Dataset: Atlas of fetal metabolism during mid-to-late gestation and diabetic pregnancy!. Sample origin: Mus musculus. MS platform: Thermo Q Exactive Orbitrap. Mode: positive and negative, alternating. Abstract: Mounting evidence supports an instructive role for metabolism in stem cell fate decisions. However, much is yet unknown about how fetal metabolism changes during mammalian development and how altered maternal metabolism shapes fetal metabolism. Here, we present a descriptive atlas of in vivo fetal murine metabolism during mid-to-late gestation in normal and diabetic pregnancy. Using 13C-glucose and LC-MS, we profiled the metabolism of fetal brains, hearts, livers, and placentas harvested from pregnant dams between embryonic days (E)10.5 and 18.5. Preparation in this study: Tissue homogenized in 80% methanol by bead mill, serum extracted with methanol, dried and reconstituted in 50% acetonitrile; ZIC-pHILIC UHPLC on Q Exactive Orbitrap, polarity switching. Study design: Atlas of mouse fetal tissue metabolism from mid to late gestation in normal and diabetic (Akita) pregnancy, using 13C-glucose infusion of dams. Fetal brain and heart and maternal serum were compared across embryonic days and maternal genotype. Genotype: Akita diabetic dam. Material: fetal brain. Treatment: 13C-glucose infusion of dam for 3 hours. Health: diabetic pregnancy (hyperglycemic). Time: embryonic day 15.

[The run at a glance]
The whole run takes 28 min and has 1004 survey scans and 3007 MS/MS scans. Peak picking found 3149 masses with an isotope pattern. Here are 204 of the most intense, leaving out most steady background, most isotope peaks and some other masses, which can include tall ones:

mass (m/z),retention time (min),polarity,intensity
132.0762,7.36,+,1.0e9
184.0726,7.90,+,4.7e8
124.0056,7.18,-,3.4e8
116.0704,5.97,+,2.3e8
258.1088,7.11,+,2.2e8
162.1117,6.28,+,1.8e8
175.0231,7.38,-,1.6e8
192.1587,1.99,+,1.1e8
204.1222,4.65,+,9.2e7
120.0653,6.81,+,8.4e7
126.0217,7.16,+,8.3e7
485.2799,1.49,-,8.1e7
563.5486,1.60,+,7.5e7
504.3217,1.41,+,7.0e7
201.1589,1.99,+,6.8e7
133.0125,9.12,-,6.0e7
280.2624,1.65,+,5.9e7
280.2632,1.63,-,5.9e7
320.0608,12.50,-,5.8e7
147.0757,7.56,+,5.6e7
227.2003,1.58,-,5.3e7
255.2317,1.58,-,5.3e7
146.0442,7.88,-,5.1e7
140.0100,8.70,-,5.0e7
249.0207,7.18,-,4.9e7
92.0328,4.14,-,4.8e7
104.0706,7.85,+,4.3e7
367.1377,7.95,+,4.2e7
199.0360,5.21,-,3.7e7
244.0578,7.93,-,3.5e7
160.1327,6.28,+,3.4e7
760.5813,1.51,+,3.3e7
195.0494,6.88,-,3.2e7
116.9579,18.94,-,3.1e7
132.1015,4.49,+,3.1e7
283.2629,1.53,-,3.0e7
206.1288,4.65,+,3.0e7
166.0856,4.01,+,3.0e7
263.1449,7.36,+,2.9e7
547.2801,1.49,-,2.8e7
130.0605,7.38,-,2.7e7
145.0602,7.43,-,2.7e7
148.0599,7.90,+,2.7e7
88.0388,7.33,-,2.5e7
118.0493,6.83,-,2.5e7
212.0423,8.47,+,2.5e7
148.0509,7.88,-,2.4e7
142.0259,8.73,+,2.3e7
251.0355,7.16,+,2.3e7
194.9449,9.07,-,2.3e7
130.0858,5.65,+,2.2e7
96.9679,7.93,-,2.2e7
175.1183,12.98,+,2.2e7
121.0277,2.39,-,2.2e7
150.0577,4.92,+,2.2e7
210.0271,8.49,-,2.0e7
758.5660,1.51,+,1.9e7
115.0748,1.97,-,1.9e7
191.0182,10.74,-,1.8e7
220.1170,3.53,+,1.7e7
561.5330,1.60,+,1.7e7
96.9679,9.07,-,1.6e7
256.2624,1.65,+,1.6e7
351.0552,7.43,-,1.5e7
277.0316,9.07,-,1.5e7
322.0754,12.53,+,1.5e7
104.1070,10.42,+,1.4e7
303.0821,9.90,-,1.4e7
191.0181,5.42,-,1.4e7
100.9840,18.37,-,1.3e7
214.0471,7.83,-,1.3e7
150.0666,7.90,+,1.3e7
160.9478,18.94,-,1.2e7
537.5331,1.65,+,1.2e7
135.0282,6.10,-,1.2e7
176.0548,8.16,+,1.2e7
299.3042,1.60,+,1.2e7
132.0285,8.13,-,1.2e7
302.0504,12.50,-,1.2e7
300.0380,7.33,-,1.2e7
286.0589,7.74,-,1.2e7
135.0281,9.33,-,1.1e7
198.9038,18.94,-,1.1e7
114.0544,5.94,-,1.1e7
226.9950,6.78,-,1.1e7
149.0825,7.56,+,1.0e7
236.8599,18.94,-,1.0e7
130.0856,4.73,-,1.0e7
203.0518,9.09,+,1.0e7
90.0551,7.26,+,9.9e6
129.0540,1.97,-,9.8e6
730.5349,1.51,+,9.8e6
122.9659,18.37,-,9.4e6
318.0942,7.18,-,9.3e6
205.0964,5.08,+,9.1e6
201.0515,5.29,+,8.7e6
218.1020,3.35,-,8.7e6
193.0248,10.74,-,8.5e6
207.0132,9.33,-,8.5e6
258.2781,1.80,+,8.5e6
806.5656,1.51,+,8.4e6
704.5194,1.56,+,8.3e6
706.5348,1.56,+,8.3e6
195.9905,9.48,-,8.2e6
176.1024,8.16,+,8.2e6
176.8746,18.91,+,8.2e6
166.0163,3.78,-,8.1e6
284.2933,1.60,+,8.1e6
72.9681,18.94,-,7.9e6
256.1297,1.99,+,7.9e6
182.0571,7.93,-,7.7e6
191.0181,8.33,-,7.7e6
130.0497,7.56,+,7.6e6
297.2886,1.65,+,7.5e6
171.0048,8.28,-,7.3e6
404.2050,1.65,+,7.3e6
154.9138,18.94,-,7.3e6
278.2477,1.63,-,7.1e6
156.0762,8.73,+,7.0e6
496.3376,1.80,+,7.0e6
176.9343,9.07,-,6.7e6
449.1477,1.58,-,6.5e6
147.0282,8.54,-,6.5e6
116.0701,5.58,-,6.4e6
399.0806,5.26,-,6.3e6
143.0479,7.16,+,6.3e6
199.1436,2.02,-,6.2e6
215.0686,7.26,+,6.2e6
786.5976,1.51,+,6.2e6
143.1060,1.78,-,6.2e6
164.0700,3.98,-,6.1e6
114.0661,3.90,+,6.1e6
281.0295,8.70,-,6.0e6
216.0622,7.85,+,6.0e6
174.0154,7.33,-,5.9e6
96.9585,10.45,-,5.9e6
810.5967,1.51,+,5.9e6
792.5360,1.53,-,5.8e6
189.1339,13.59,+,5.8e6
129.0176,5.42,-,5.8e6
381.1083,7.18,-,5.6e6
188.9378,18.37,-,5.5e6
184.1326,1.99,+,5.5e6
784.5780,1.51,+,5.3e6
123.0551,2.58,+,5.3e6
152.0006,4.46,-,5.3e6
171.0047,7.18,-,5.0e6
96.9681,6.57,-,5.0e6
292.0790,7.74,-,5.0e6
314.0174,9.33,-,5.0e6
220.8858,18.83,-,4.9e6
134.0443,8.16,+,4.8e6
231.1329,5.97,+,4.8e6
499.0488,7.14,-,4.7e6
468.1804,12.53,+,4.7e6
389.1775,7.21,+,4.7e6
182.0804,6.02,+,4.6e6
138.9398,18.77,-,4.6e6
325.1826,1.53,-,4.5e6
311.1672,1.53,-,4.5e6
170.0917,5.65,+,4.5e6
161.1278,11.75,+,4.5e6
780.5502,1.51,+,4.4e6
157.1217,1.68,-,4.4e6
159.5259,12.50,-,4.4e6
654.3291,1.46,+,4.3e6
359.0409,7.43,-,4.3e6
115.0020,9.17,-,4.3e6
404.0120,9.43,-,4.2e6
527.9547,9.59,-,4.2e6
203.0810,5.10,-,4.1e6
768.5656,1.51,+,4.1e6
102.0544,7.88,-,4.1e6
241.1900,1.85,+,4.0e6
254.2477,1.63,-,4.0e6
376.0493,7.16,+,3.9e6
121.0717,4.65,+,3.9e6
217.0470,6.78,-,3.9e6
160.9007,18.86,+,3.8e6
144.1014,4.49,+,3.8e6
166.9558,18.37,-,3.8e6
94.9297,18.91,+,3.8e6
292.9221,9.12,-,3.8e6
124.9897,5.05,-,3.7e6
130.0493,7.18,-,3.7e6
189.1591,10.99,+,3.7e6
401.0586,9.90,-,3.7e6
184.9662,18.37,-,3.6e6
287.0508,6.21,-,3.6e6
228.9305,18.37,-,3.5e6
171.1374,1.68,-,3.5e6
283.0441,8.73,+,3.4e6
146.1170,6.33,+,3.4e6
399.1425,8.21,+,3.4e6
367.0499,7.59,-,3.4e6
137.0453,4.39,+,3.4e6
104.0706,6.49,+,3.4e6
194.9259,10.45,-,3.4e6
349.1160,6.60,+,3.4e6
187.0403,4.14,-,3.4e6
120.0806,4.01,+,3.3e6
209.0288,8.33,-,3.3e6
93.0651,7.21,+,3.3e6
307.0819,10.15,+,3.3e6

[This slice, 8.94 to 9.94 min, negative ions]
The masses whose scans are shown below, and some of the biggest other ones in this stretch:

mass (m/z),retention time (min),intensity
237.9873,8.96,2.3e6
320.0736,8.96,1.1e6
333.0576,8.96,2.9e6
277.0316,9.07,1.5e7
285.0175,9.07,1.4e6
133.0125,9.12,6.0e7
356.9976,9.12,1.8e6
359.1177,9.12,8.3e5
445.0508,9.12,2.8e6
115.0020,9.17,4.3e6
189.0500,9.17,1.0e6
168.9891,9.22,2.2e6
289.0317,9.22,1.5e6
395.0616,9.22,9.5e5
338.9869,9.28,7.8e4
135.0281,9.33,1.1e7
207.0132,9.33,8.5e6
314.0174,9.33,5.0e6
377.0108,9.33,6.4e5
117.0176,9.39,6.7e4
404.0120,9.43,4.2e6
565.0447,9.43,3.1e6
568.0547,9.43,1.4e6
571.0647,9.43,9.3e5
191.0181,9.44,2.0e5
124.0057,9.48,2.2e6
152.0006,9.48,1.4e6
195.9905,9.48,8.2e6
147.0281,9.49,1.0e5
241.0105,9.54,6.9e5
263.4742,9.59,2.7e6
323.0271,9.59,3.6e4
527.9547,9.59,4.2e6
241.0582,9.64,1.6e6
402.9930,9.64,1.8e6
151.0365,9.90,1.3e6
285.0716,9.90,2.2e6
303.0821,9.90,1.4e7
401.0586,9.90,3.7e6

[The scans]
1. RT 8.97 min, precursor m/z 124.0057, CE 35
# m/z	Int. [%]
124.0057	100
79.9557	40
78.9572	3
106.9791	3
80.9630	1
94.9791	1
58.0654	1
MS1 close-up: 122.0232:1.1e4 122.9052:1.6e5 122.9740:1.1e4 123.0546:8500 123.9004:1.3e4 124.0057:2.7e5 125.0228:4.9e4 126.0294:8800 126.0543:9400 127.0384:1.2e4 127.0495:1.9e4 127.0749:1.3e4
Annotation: Reads as inorganic or metal-containing ion. (p = 0.80)

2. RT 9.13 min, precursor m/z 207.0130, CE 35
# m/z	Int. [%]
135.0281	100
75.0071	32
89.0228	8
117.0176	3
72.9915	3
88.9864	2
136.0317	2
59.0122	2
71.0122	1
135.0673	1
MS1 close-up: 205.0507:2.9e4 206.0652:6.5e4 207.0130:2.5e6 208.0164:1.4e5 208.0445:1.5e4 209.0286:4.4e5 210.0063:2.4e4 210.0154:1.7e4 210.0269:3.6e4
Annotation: Tentative composition C6H7O8-. A better scan would help confirm this. Some main peaks are unassigned, so the spectrum may be mixed.

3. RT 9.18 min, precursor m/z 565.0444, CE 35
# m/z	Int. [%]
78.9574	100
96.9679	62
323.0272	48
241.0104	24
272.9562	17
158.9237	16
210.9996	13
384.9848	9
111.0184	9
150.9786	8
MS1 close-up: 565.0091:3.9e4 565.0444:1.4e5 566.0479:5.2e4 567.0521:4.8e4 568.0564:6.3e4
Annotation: Composition C15H23N2O17P2-; not identified further. Some main peaks are unassigned, so the spectrum may be mixed.

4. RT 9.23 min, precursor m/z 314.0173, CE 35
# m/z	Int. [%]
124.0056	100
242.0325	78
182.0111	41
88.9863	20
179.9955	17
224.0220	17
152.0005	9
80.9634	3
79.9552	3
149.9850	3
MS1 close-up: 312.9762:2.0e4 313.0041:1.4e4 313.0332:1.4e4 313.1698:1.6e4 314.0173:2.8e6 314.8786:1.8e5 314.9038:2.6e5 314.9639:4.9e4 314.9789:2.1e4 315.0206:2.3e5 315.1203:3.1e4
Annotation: Composition C8H12NO10S-; not identified further.

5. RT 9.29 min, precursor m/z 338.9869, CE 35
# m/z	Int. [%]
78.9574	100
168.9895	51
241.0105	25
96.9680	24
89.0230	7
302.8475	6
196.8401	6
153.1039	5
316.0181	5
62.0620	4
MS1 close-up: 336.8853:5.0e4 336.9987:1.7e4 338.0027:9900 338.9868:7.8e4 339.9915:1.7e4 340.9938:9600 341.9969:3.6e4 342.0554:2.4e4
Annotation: Possibly a dimer of the ion at 168.9895. Neutral losses: H3PO4 to 241.0105.

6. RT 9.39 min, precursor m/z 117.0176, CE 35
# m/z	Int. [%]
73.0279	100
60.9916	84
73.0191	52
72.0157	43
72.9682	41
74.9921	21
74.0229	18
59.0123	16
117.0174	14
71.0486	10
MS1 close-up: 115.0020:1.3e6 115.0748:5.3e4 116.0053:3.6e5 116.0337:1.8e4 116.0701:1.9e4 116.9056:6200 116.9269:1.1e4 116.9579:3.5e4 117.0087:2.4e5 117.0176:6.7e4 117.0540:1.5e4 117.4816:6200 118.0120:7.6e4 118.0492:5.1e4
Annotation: Neutral losses: CO2 to 73.0279. The spectrum may be mixed.

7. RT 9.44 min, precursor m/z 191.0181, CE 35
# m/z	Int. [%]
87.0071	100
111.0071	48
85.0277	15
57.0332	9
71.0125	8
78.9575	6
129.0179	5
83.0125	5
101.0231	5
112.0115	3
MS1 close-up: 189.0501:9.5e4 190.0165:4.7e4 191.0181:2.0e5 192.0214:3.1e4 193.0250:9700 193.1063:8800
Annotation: Composition C6H7O7-; not identified further. A better scan would help confirm this. Some main peaks are unassigned, so the spectrum may be mixed.

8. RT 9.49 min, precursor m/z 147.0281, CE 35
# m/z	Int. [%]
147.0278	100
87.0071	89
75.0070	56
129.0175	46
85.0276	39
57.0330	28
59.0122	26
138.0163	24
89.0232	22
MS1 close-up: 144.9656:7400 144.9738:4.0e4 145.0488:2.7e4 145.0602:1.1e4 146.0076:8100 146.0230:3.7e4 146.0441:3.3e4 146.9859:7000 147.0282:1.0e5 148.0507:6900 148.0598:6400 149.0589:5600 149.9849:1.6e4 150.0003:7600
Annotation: Neutral losses: H2O to 129.0175, C2H4O2 to 87.0071.

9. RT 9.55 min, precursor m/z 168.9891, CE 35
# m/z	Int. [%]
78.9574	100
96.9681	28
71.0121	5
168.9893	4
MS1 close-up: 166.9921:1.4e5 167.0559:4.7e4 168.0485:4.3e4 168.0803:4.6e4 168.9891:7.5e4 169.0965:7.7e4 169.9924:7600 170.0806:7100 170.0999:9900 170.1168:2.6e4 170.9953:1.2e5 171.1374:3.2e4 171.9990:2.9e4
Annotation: Composition C3H6O6P-; not identified further. A better scan would help confirm this. Some main peaks are unassigned, so the spectrum may be mixed. The spectrum may be mixed.

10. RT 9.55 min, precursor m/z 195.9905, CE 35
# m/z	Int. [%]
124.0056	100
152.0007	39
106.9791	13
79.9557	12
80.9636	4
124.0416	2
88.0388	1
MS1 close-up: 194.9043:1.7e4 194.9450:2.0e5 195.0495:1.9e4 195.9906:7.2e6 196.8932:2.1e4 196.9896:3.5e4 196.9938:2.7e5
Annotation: Likely formula C4H7NO6S ([M-H]-, ion C4H6NO6S-). Some main peaks are unassigned, so the spectrum may be mixed.

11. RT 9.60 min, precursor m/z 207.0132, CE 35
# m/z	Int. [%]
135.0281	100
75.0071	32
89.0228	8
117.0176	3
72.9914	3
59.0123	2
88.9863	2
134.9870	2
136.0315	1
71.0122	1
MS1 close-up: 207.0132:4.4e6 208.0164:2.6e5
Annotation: Tentative composition C6H7O8-. A better scan would help confirm this. Some main peaks are unassigned, so the spectrum may be mixed.

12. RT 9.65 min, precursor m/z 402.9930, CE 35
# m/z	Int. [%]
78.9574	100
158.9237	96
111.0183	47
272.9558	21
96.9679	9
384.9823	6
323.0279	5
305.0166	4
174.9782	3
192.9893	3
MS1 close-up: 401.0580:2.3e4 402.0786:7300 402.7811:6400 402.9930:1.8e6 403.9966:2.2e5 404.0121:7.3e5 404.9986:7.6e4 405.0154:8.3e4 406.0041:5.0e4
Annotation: Composition C9H13N2O12P2-; not identified further. Some main peaks are unassigned, so the spectrum may be mixed.

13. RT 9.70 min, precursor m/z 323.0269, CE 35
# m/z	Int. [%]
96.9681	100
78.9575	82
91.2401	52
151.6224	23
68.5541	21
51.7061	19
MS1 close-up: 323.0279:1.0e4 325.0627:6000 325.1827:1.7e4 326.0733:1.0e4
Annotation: Likely formula C9H13N2O9P ([M-H]-, ion C9H12N2O9P-). Some main peaks are unassigned, so the spectrum may be mixed.

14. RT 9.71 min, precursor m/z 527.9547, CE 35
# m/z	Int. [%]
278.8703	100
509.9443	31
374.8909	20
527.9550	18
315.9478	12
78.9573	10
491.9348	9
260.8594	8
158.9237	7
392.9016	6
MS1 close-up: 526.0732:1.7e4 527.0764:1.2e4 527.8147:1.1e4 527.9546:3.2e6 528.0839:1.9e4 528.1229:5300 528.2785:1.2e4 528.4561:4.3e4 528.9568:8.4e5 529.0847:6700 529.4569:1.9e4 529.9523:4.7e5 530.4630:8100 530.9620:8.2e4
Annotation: Reads as inorganic or metal-containing ion. (p = 0.80)

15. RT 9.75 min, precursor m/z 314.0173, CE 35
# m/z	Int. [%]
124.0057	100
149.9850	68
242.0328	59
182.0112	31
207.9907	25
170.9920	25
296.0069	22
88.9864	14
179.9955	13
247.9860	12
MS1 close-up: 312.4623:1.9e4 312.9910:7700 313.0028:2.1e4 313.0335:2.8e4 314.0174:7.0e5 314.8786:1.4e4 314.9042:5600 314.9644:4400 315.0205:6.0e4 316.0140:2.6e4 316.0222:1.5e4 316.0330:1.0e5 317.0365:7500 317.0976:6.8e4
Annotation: Composition C8H12NO10S-; not identified further.

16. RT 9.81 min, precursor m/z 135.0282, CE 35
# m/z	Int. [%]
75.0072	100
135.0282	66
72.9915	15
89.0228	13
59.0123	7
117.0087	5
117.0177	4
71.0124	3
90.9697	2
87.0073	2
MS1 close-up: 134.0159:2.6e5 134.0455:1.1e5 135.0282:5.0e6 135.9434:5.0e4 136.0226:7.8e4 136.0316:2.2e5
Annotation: Composition C4H7O5-; not identified further. Some main peaks are unassigned, so the spectrum may be mixed.

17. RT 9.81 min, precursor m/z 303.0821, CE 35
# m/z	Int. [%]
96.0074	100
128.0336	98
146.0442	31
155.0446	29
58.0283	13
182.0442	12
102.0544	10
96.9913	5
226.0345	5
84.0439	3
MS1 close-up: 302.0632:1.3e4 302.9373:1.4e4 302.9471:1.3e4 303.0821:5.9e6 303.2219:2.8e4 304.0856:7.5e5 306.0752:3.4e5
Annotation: [M-H]- of C11H16N2O8; probably spaglumic acid, CC(=O)NC(CC(=O)O)C(=O)NC(CCC(=O)O)C(=O)O or a near isomer.

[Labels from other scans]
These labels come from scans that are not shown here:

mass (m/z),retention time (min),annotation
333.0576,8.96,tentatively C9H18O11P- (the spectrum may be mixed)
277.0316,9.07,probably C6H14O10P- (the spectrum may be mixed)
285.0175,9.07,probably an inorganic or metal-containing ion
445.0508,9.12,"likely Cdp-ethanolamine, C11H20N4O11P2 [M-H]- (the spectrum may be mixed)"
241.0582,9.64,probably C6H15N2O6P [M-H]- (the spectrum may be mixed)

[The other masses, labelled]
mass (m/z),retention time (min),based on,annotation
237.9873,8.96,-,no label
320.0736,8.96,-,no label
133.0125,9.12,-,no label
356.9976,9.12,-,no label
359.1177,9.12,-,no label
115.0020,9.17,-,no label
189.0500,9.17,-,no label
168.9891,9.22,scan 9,probably C3H6O6P- (the spectrum may be mixed)
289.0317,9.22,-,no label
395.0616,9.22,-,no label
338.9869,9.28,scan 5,no label
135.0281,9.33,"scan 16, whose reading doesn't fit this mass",no label
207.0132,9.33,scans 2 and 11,tentatively C6H7O8- (the spectrum may be mixed)
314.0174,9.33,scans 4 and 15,probably C8H12NO10S-
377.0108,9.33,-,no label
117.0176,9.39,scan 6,no label
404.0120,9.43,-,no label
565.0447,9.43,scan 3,probably C15H23N2O17P2- (the spectrum may be mixed)
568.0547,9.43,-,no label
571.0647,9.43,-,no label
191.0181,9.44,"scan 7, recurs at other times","probably C6H7O7- (the spectrum may be mixed) (perhaps background, or a peak's tail)"
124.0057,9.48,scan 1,probably an inorganic or metal-containing ion
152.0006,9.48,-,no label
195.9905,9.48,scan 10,probably C4H7NO6S [M-H]- (the spectrum may be mixed)
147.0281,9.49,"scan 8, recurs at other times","no label (perhaps background, or a peak's tail)"
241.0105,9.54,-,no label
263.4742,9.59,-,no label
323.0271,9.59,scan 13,probably C9H13N2O9P [M-H]- (the spectrum may be mixed)
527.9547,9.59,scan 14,probably an inorganic or metal-containing ion
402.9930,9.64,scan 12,probably C9H13N2O12P2- (the spectrum may be mixed)
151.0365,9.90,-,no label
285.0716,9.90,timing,probably [M-H-H2O]- of the molecule that gives 303.0821 (likely spaglumic acid or an isomer)
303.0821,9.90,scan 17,"likely spaglumic acid or an isomer, C11H16N2O8 [M-H]-"
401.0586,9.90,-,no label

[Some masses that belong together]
- At 9.90 min, 2 masses probably come from one molecule, likely spaglumic acid or an isomer (C11H16N2O8): 303.0821 [M-H]- and 285.0716 [M-H-H2O]-.